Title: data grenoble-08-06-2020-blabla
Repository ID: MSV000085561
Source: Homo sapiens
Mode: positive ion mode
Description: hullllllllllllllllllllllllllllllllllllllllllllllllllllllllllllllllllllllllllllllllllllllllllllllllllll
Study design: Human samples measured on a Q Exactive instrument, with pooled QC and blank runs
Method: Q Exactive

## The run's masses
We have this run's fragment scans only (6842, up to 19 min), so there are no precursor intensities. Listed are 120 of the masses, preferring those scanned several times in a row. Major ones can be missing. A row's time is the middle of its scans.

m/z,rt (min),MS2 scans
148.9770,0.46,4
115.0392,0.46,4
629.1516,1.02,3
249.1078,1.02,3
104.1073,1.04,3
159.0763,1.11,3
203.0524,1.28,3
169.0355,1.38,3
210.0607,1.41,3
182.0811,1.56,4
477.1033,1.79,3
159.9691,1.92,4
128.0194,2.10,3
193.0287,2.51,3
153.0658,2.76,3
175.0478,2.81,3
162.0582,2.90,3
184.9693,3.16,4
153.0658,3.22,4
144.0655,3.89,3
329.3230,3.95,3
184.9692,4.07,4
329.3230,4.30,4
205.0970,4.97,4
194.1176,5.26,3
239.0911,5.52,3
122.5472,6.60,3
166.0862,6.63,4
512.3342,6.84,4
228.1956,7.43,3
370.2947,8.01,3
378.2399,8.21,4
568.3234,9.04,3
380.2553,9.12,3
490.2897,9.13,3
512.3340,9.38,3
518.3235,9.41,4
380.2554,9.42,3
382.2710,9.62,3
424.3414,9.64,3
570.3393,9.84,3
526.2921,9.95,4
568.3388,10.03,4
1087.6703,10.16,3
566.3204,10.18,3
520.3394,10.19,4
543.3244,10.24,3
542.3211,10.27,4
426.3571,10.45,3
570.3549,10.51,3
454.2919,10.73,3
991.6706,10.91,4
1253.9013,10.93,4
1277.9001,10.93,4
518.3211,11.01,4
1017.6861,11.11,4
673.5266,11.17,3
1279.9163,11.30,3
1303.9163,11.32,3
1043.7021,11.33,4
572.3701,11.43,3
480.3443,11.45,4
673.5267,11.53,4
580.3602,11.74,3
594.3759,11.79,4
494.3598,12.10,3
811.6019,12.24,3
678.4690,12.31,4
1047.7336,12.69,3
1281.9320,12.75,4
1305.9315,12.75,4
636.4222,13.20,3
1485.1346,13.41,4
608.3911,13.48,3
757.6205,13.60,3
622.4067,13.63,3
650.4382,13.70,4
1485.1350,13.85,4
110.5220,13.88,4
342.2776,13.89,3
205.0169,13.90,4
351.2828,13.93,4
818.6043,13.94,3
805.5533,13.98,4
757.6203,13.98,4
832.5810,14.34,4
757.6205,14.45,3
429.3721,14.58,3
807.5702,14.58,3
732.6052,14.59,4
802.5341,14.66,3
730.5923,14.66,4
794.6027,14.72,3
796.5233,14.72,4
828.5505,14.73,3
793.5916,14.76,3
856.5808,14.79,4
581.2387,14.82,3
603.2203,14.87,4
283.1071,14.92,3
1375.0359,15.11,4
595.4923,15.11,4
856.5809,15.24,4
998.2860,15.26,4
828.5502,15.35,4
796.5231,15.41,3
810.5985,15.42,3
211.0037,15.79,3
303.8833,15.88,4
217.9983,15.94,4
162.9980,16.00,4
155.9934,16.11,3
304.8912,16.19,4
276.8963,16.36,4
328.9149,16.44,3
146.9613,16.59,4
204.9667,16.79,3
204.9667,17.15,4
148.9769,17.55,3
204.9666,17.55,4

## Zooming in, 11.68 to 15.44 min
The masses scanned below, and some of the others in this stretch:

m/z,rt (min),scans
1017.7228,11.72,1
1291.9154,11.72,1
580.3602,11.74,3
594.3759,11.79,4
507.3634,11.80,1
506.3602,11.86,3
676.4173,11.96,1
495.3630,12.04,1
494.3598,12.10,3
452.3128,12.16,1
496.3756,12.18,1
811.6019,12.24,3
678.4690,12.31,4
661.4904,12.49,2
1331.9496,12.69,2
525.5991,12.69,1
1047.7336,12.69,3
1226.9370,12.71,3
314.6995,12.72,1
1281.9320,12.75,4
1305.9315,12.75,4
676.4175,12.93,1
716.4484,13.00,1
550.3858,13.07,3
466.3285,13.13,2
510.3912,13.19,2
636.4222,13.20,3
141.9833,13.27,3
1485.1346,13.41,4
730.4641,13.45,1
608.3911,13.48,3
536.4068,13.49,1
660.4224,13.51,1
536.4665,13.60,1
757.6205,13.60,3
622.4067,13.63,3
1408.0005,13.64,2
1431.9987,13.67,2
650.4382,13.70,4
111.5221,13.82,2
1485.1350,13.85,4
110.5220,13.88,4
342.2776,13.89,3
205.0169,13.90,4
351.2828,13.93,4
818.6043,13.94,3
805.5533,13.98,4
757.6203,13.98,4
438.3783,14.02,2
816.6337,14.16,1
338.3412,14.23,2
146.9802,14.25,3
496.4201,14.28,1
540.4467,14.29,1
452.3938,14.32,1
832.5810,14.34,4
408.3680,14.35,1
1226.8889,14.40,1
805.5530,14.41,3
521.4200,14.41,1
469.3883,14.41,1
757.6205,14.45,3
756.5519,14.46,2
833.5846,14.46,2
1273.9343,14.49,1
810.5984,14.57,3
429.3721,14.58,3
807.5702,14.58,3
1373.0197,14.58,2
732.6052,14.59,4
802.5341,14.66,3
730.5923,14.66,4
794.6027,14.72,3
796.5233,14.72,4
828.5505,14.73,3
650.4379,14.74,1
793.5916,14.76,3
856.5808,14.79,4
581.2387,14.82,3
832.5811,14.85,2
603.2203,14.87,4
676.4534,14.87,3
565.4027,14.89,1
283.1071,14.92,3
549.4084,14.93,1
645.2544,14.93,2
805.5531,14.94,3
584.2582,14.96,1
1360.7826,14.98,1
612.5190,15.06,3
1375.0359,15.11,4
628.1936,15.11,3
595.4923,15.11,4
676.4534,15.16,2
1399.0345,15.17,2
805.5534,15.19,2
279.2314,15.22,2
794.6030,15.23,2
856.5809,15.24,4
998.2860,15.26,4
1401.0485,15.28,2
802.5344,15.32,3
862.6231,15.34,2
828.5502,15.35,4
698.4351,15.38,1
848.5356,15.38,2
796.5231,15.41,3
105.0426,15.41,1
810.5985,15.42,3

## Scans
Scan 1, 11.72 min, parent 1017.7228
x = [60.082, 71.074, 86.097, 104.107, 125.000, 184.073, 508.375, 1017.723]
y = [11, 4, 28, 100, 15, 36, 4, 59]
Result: Fragments with one fitting formula: 104.107 C5H14NO+, 86.097 C5H12N+.

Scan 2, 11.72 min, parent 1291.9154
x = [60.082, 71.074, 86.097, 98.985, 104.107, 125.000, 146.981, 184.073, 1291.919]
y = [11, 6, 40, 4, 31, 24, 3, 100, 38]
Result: Fragments with one fitting formula: 104.107 C5H14NO+, 86.097 C5H12N+.

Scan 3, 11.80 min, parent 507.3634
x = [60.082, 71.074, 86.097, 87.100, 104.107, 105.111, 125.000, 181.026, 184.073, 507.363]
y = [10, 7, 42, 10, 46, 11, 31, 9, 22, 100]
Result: Probably LPC O-18:2, C26H52NO6P, as [M+H]+. What was isolated is the M+1 isotope of that ion. Estimated probability 0.85.

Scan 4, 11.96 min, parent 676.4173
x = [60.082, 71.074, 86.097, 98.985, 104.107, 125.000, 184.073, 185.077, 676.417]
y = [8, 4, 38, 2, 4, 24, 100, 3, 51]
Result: A weak lead: PC 26:3;O2, C34H62NO10P, [M+H]+. Estimated probability 0.67.
Peak assignments:
  676.417 = C34H63NO10P+ (precursor)
  184.073 = C5H15NO4P+
  125.000 = C2H6O4P+
  86.097 = C5H12N+
  60.082 = C3H10N+

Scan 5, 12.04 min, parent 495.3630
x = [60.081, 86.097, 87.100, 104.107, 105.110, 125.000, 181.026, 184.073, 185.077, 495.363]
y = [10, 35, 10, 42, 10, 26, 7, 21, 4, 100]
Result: Probably LPC O-17:1, C25H52NO6P, as [M+H]+. What was isolated is the M+1 isotope of that ion. Estimated probability 0.87.

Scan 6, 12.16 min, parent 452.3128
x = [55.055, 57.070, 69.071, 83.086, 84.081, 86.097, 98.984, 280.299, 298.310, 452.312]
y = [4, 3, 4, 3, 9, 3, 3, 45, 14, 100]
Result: The ion is C22H47NO6P+.

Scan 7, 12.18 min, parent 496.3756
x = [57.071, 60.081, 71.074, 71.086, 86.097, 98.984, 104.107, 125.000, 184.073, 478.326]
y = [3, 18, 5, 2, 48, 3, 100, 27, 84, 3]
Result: A weak lead: LPC O-17:0, C25H54NO6P, [M+H]+. Estimated probability 0.59.
Peak assignments:
  184.073 = C5H15NO4P+
  125.000 = C2H6O4P+
  104.107 = C5H14NO+
  86.097 = C5H12N+
  60.081 = C3H10N+

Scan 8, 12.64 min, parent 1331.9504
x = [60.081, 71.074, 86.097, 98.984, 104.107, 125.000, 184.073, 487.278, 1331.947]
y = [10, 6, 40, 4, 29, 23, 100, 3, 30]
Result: Fragments with one fitting formula: 104.107 C5H14NO+, 86.097 C5H12N+.

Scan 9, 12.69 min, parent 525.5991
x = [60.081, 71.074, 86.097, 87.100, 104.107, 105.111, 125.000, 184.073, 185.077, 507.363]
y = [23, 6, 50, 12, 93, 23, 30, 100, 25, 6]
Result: Fragments with one fitting formula: 104.107 C5H14NO+, 86.097 C5H12N+, 60.081 C3H10N+.

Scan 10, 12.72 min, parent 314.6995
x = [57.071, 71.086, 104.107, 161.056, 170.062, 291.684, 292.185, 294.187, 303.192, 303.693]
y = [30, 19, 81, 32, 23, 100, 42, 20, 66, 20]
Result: Fragments with one fitting formula: 104.107 C5H14NO+, 71.086 C5H11+.

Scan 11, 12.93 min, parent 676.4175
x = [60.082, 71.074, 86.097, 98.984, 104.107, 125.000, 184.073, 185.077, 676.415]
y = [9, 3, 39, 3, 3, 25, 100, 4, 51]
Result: Tentative formulas, best first: C34H63NO10P+, score 0.73; C39H59NNaO7+, score 0.18. Top candidate: [M+H]+ of C34H62NO10P. If C34H63NO10P+: assigned product ions: 184.073 C5H15NO4P+, 125.000 C2H6O4P+, 86.097 C5H12N+, 60.082 C3H10N+.

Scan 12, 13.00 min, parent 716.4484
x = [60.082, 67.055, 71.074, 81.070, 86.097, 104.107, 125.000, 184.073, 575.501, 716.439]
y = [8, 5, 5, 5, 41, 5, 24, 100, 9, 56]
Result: Fragments with one fitting formula: 86.097 C5H12N+. Tentative formulas, best first: C37H67NO10P+, score 0.45.

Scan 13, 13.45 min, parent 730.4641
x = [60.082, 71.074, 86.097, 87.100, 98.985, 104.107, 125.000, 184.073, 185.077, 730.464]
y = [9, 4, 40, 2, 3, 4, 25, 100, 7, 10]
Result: Probably PC 30:4;O2, C38H69NO10P, as [M]+. Estimated probability 0.86.
Peak assignments:
  730.464 = C38H69NO10P+ (precursor)
  184.073 = C5H15NO4P+
  125.000 = C2H6O4P+
  104.107 = C5H14NO+
  86.097 = C5H12N+
  60.082 = C3H10N+

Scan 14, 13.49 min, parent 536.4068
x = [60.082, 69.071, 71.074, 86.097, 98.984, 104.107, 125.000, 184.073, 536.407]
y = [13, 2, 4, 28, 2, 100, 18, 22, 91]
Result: Probably LPC O-20:1, C28H58NO6P, as [M+H]+. Estimated probability 0.87.
Peak assignments:
  536.407 = C28H59NO6P+ (precursor)
  184.073 = C5H15NO4P+
  125.000 = C2H6O4P+
  104.107 = C5H14NO+
  86.097 = C5H12N+
  60.082 = C3H10N+

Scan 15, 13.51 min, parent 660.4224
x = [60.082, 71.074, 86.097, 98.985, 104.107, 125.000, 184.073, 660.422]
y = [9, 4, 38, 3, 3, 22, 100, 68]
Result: A weak lead: PC 26:2;O2, C34H64NO10P, [M+H-H2O]+. Estimated probability 0.51.
Peak assignments:
  660.422 = C34H63NO9P+ (precursor)
  184.073 = C5H15NO4P+
  125.000 = C2H6O4P+
  86.097 = C5H12N+
  60.082 = C3H10N+

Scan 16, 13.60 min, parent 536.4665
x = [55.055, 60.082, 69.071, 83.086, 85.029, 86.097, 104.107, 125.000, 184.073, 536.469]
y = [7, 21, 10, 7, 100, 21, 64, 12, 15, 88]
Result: A weak lead: CAR 26:2, C33H61NO4, [M+H]+. Estimated probability 0.64.
Peak assignments:
  536.469 = C33H62NO4+ (precursor)
  104.107 = C5H14NO+
  86.097 = C5H12N+
  85.029 = C4H5O2+
  83.086 = C6H11+
  69.071 = C5H9+
  60.082 = C3H10N+
  55.055 = C4H7+

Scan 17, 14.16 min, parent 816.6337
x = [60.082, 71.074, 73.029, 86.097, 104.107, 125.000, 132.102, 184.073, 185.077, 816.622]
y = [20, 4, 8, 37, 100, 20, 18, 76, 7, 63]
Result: Fragments with one fitting formula: 132.102 C6H14NO2+, 104.107 C5H14NO+, 86.097 C5H12N+, 73.029 C3H5O2+.

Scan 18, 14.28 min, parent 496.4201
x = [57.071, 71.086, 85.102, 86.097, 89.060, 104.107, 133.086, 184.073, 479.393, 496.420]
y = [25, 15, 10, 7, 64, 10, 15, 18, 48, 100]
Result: [M+NH4]+ of C26H54O7; a weak lead is 3,6,9,12,15,18-Hexaoxadotriacontan-1-ol, CCCCCCCCCCCCCCOCCOCCOCCOCCOCCOCCO or something close to it. Estimated probability 0.55.
Peak assignments:
  496.420 = C26H58NO7+ (precursor)
  85.102 = C6H13+
  71.086 = C5H11+
  57.071 = C4H9+

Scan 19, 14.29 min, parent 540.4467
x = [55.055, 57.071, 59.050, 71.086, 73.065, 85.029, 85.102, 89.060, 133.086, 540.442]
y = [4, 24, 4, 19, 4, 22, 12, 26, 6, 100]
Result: Fragments with one fitting formula: 133.086 C6H13O3+, 89.060 C4H9O2+, 85.102 C6H13+, 85.029 C4H5O2+, 73.065 C4H9O+, 71.086 C5H11+.

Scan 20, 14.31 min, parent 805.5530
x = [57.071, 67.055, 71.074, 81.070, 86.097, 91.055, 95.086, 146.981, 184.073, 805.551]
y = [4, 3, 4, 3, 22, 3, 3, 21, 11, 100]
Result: Probably PC 36:4, C44H80NO8P, as [M+Na]+. What was isolated is the M+1 isotope of that ion. Estimated probability 0.71.

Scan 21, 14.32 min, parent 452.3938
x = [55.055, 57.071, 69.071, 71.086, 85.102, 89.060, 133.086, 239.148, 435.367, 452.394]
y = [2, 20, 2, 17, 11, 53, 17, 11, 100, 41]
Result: The ion is C24H54NO6+. Estimated probability 1.00.
Peak assignments:
  452.394 = C24H54NO6+ (precursor)
  85.102 = C6H13+
  71.086 = C5H11+
  57.071 = C4H9+

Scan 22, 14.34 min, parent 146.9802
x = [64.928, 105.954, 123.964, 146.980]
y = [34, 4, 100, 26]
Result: Likely inorganic or metal-containing ion. Estimated probability 0.80.

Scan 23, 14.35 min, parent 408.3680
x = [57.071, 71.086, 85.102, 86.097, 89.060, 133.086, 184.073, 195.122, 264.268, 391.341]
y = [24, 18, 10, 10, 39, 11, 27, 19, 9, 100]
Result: The ion is C22H50NO5+. Estimated probability 0.96. Likely class: Organooxygen compounds.
Peak assignments:
  195.122 = C8H19O5+
  85.102 = C6H13+
  71.086 = C5H11+
  57.071 = C4H9+

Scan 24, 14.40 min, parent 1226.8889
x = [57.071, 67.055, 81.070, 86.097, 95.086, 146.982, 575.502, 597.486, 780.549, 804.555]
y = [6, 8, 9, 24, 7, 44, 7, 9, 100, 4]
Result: Fragments with one fitting formula: 95.086 C7H11+, 86.097 C5H12N+, 81.070 C6H9+.

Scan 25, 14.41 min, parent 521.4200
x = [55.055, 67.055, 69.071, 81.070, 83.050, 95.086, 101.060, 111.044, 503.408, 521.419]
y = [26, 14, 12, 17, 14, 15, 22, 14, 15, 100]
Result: Fragments with one fitting formula: 111.044 C6H7O2+, 101.060 C5H9O2+, 95.086 C7H11+, 83.050 C5H7O+, 81.070 C6H9+, 69.071 C5H9+, 67.055 C5H7+.

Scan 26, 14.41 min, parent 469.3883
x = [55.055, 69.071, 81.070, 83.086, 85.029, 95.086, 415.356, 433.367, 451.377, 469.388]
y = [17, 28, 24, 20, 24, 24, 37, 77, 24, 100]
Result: Fragments with one fitting formula: 95.086 C7H11+, 85.029 C4H5O2+, 83.086 C6H11+, 81.070 C6H9+, 69.071 C5H9+.

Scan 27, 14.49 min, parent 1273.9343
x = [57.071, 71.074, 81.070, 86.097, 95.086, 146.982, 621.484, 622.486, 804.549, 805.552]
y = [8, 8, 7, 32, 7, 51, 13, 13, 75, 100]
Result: Fragments with one fitting formula: 95.086 C7H11+, 86.097 C5H12N+, 81.070 C6H9+.

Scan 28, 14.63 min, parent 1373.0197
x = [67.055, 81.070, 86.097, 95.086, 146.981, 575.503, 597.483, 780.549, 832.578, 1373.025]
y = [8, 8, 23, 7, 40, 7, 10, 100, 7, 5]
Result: Fragments with one fitting formula: 95.086 C7H11+, 86.097 C5H12N+, 81.070 C6H9+, 67.055 C5H7+.

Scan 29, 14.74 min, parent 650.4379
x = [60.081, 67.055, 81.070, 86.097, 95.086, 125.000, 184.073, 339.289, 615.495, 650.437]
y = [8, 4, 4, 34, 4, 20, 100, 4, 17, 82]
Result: Tentative formulas, best first: C33H65NO9P+, score 0.71. Top candidate: [M+H]+ of C33H64NO9P. If C33H65NO9P+: peaks explained: 339.289 C21H39O3+, 184.073 C5H15NO4P+, 125.000 C2H6O4P+, 86.097 C5H12N+, 67.055 C5H7+, 60.081 C3H10N+.

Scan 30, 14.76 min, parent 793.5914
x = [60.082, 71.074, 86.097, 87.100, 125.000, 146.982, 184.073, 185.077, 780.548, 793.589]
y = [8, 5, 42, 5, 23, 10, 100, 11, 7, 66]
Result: Probably PC O-38:6, C46H82NO7P, as [M+H]+. What was isolated is the M+1 isotope of that ion. Estimated probability 0.81.

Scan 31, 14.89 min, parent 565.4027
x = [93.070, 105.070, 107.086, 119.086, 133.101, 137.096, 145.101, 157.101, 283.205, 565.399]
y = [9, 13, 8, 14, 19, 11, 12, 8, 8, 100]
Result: Fragments with one fitting formula: 157.101 C12H13+, 145.101 C11H13+, 133.101 C10H13+, 119.086 C9H11+, 107.086 C8H11+, 105.070 C8H9+, 93.070 C7H9+.

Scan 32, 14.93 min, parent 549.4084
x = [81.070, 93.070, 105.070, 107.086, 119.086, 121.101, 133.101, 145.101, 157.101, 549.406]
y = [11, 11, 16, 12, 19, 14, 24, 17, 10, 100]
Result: Fragments with one fitting formula: 157.101 C12H13+, 133.101 C10H13+, 121.101 C9H13+, 119.086 C9H11+, 107.086 C8H11+, 105.070 C8H9+, 93.070 C7H9+, 81.070 C6H9+.

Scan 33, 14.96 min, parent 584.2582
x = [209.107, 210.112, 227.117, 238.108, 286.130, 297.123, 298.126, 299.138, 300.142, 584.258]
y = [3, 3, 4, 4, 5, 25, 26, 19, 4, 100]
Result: No confident match or formula.

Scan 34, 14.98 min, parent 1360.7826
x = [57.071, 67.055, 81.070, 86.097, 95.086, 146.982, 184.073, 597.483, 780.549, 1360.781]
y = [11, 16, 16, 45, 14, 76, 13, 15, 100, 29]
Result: Fragments with one fitting formula: 95.086 C7H11+, 86.097 C5H12N+, 81.070 C6H9+, 67.055 C5H7+.

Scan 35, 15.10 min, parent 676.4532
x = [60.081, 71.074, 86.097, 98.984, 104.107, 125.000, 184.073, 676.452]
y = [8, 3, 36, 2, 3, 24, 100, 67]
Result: Fragments with one fitting formula: 86.097 C5H12N+, 60.081 C3H10N+. Tentative formulas, best first: C35H67NO9P+, score 0.49.

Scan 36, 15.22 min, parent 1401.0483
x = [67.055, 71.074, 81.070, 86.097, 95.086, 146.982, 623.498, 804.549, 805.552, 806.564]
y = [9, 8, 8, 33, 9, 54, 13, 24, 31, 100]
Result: Fragments with one fitting formula: 95.086 C7H11+, 86.097 C5H12N+, 81.070 C6H9+, 67.055 C5H7+.

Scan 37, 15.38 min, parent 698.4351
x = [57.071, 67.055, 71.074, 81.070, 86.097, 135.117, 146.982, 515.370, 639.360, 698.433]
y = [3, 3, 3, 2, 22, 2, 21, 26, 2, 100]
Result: Fragments with one fitting formula: 135.117 C10H15+, 86.097 C5H12N+, 81.070 C6H9+, 67.055 C5H7+.

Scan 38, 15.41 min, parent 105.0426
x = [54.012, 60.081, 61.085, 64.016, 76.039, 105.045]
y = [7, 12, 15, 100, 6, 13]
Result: Fragments with one fitting formula: 76.039 C2H6NO2+.

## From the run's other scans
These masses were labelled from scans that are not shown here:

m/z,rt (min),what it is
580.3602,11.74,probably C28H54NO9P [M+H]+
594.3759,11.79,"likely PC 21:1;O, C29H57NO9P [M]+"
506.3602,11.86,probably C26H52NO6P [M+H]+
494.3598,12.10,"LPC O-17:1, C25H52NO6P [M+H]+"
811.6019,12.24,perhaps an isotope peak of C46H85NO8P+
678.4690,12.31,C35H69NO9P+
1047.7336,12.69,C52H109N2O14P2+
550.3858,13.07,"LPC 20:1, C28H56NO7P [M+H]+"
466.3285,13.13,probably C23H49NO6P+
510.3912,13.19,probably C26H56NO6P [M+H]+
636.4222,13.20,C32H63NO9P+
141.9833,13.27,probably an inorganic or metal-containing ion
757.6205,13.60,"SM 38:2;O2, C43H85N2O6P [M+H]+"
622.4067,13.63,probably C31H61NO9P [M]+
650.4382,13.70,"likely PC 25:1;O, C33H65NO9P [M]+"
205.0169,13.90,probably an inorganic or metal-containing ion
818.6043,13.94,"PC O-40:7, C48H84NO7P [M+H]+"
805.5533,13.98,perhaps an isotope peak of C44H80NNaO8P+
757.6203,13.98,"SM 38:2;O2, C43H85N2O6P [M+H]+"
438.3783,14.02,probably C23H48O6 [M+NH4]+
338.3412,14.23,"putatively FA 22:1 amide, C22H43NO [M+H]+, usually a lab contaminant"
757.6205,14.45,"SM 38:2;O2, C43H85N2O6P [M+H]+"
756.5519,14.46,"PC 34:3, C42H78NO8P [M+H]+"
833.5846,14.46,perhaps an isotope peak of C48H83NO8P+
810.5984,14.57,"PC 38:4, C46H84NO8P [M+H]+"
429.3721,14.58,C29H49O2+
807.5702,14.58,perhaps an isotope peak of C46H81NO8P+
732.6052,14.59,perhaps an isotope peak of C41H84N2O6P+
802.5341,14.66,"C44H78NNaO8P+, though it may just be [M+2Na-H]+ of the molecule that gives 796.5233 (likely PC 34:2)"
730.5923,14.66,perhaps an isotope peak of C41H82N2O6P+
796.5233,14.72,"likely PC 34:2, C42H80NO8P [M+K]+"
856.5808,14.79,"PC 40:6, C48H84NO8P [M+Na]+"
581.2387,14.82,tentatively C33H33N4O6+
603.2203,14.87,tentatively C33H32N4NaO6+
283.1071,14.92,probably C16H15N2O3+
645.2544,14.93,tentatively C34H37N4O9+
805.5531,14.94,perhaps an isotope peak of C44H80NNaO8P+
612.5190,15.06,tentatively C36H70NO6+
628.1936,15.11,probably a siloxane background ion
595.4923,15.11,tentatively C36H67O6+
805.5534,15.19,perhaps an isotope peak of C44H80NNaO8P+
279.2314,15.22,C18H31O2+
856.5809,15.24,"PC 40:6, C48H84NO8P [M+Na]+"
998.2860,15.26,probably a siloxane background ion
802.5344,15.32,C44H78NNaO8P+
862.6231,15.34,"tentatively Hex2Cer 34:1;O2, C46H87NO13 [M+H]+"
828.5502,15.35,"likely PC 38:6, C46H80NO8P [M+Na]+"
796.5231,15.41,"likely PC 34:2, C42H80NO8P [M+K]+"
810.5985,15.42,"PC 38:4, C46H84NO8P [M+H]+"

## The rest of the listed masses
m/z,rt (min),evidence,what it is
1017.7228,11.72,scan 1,not assigned
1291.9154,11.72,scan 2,not assigned
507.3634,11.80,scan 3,perhaps an isotope peak of C26H53NO6P+
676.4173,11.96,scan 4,"tentatively PC 26:3;O2, C34H62NO10P [M+H]+"
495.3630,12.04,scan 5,perhaps an isotope peak of C25H53NO6P+
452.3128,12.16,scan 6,probably C22H47NO6P+
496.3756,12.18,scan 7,"tentatively LPC O-17:0, C25H54NO6P [M+H]+"
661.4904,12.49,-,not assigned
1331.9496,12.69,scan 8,not assigned
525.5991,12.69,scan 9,not assigned
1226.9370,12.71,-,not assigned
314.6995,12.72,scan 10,not assigned
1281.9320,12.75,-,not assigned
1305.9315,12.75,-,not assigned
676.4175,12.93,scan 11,not assigned
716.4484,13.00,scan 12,not assigned
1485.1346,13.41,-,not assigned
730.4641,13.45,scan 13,"likely PC 30:4;O2, C38H69NO10P [M]+"
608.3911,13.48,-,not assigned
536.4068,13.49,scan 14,"likely LPC O-20:1, C28H58NO6P [M+H]+"
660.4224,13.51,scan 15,"tentatively PC 26:2;O2, C34H64NO10P [M+H-H2O]+"
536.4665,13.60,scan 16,"tentatively CAR 26:2, C33H61NO4 [M+H]+"
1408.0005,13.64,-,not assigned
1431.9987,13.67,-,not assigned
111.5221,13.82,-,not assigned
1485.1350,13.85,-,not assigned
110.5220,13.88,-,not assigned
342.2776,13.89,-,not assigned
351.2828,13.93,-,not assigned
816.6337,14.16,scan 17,not assigned
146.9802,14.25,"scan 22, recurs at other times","probably an inorganic or metal-containing ion (perhaps background, or a peak's tail)"
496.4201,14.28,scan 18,"tentatively 3,6,9,12,15,18-Hexaoxadotriacontan-1-ol or an isomer, C26H54O7 [M+NH4]+, usually a lab contaminant"
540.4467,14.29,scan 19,not assigned
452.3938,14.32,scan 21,C24H54NO6+
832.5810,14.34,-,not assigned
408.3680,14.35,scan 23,C22H50NO5+
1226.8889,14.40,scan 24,not assigned
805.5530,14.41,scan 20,perhaps an isotope peak of C44H80NNaO8P+
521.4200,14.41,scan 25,not assigned
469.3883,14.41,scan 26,not assigned
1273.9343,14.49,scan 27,not assigned
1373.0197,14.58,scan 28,not assigned
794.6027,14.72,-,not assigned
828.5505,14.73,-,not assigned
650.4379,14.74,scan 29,not assigned
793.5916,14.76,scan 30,perhaps an isotope peak of C46H83NO7P+
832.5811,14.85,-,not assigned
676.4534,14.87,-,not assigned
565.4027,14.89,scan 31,not assigned
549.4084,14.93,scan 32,not assigned
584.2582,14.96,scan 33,not assigned
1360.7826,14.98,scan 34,not assigned
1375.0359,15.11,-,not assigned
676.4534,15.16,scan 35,not assigned
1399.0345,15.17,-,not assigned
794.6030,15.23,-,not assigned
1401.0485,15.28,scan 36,not assigned
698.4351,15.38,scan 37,not assigned
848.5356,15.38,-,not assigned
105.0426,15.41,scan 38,not assigned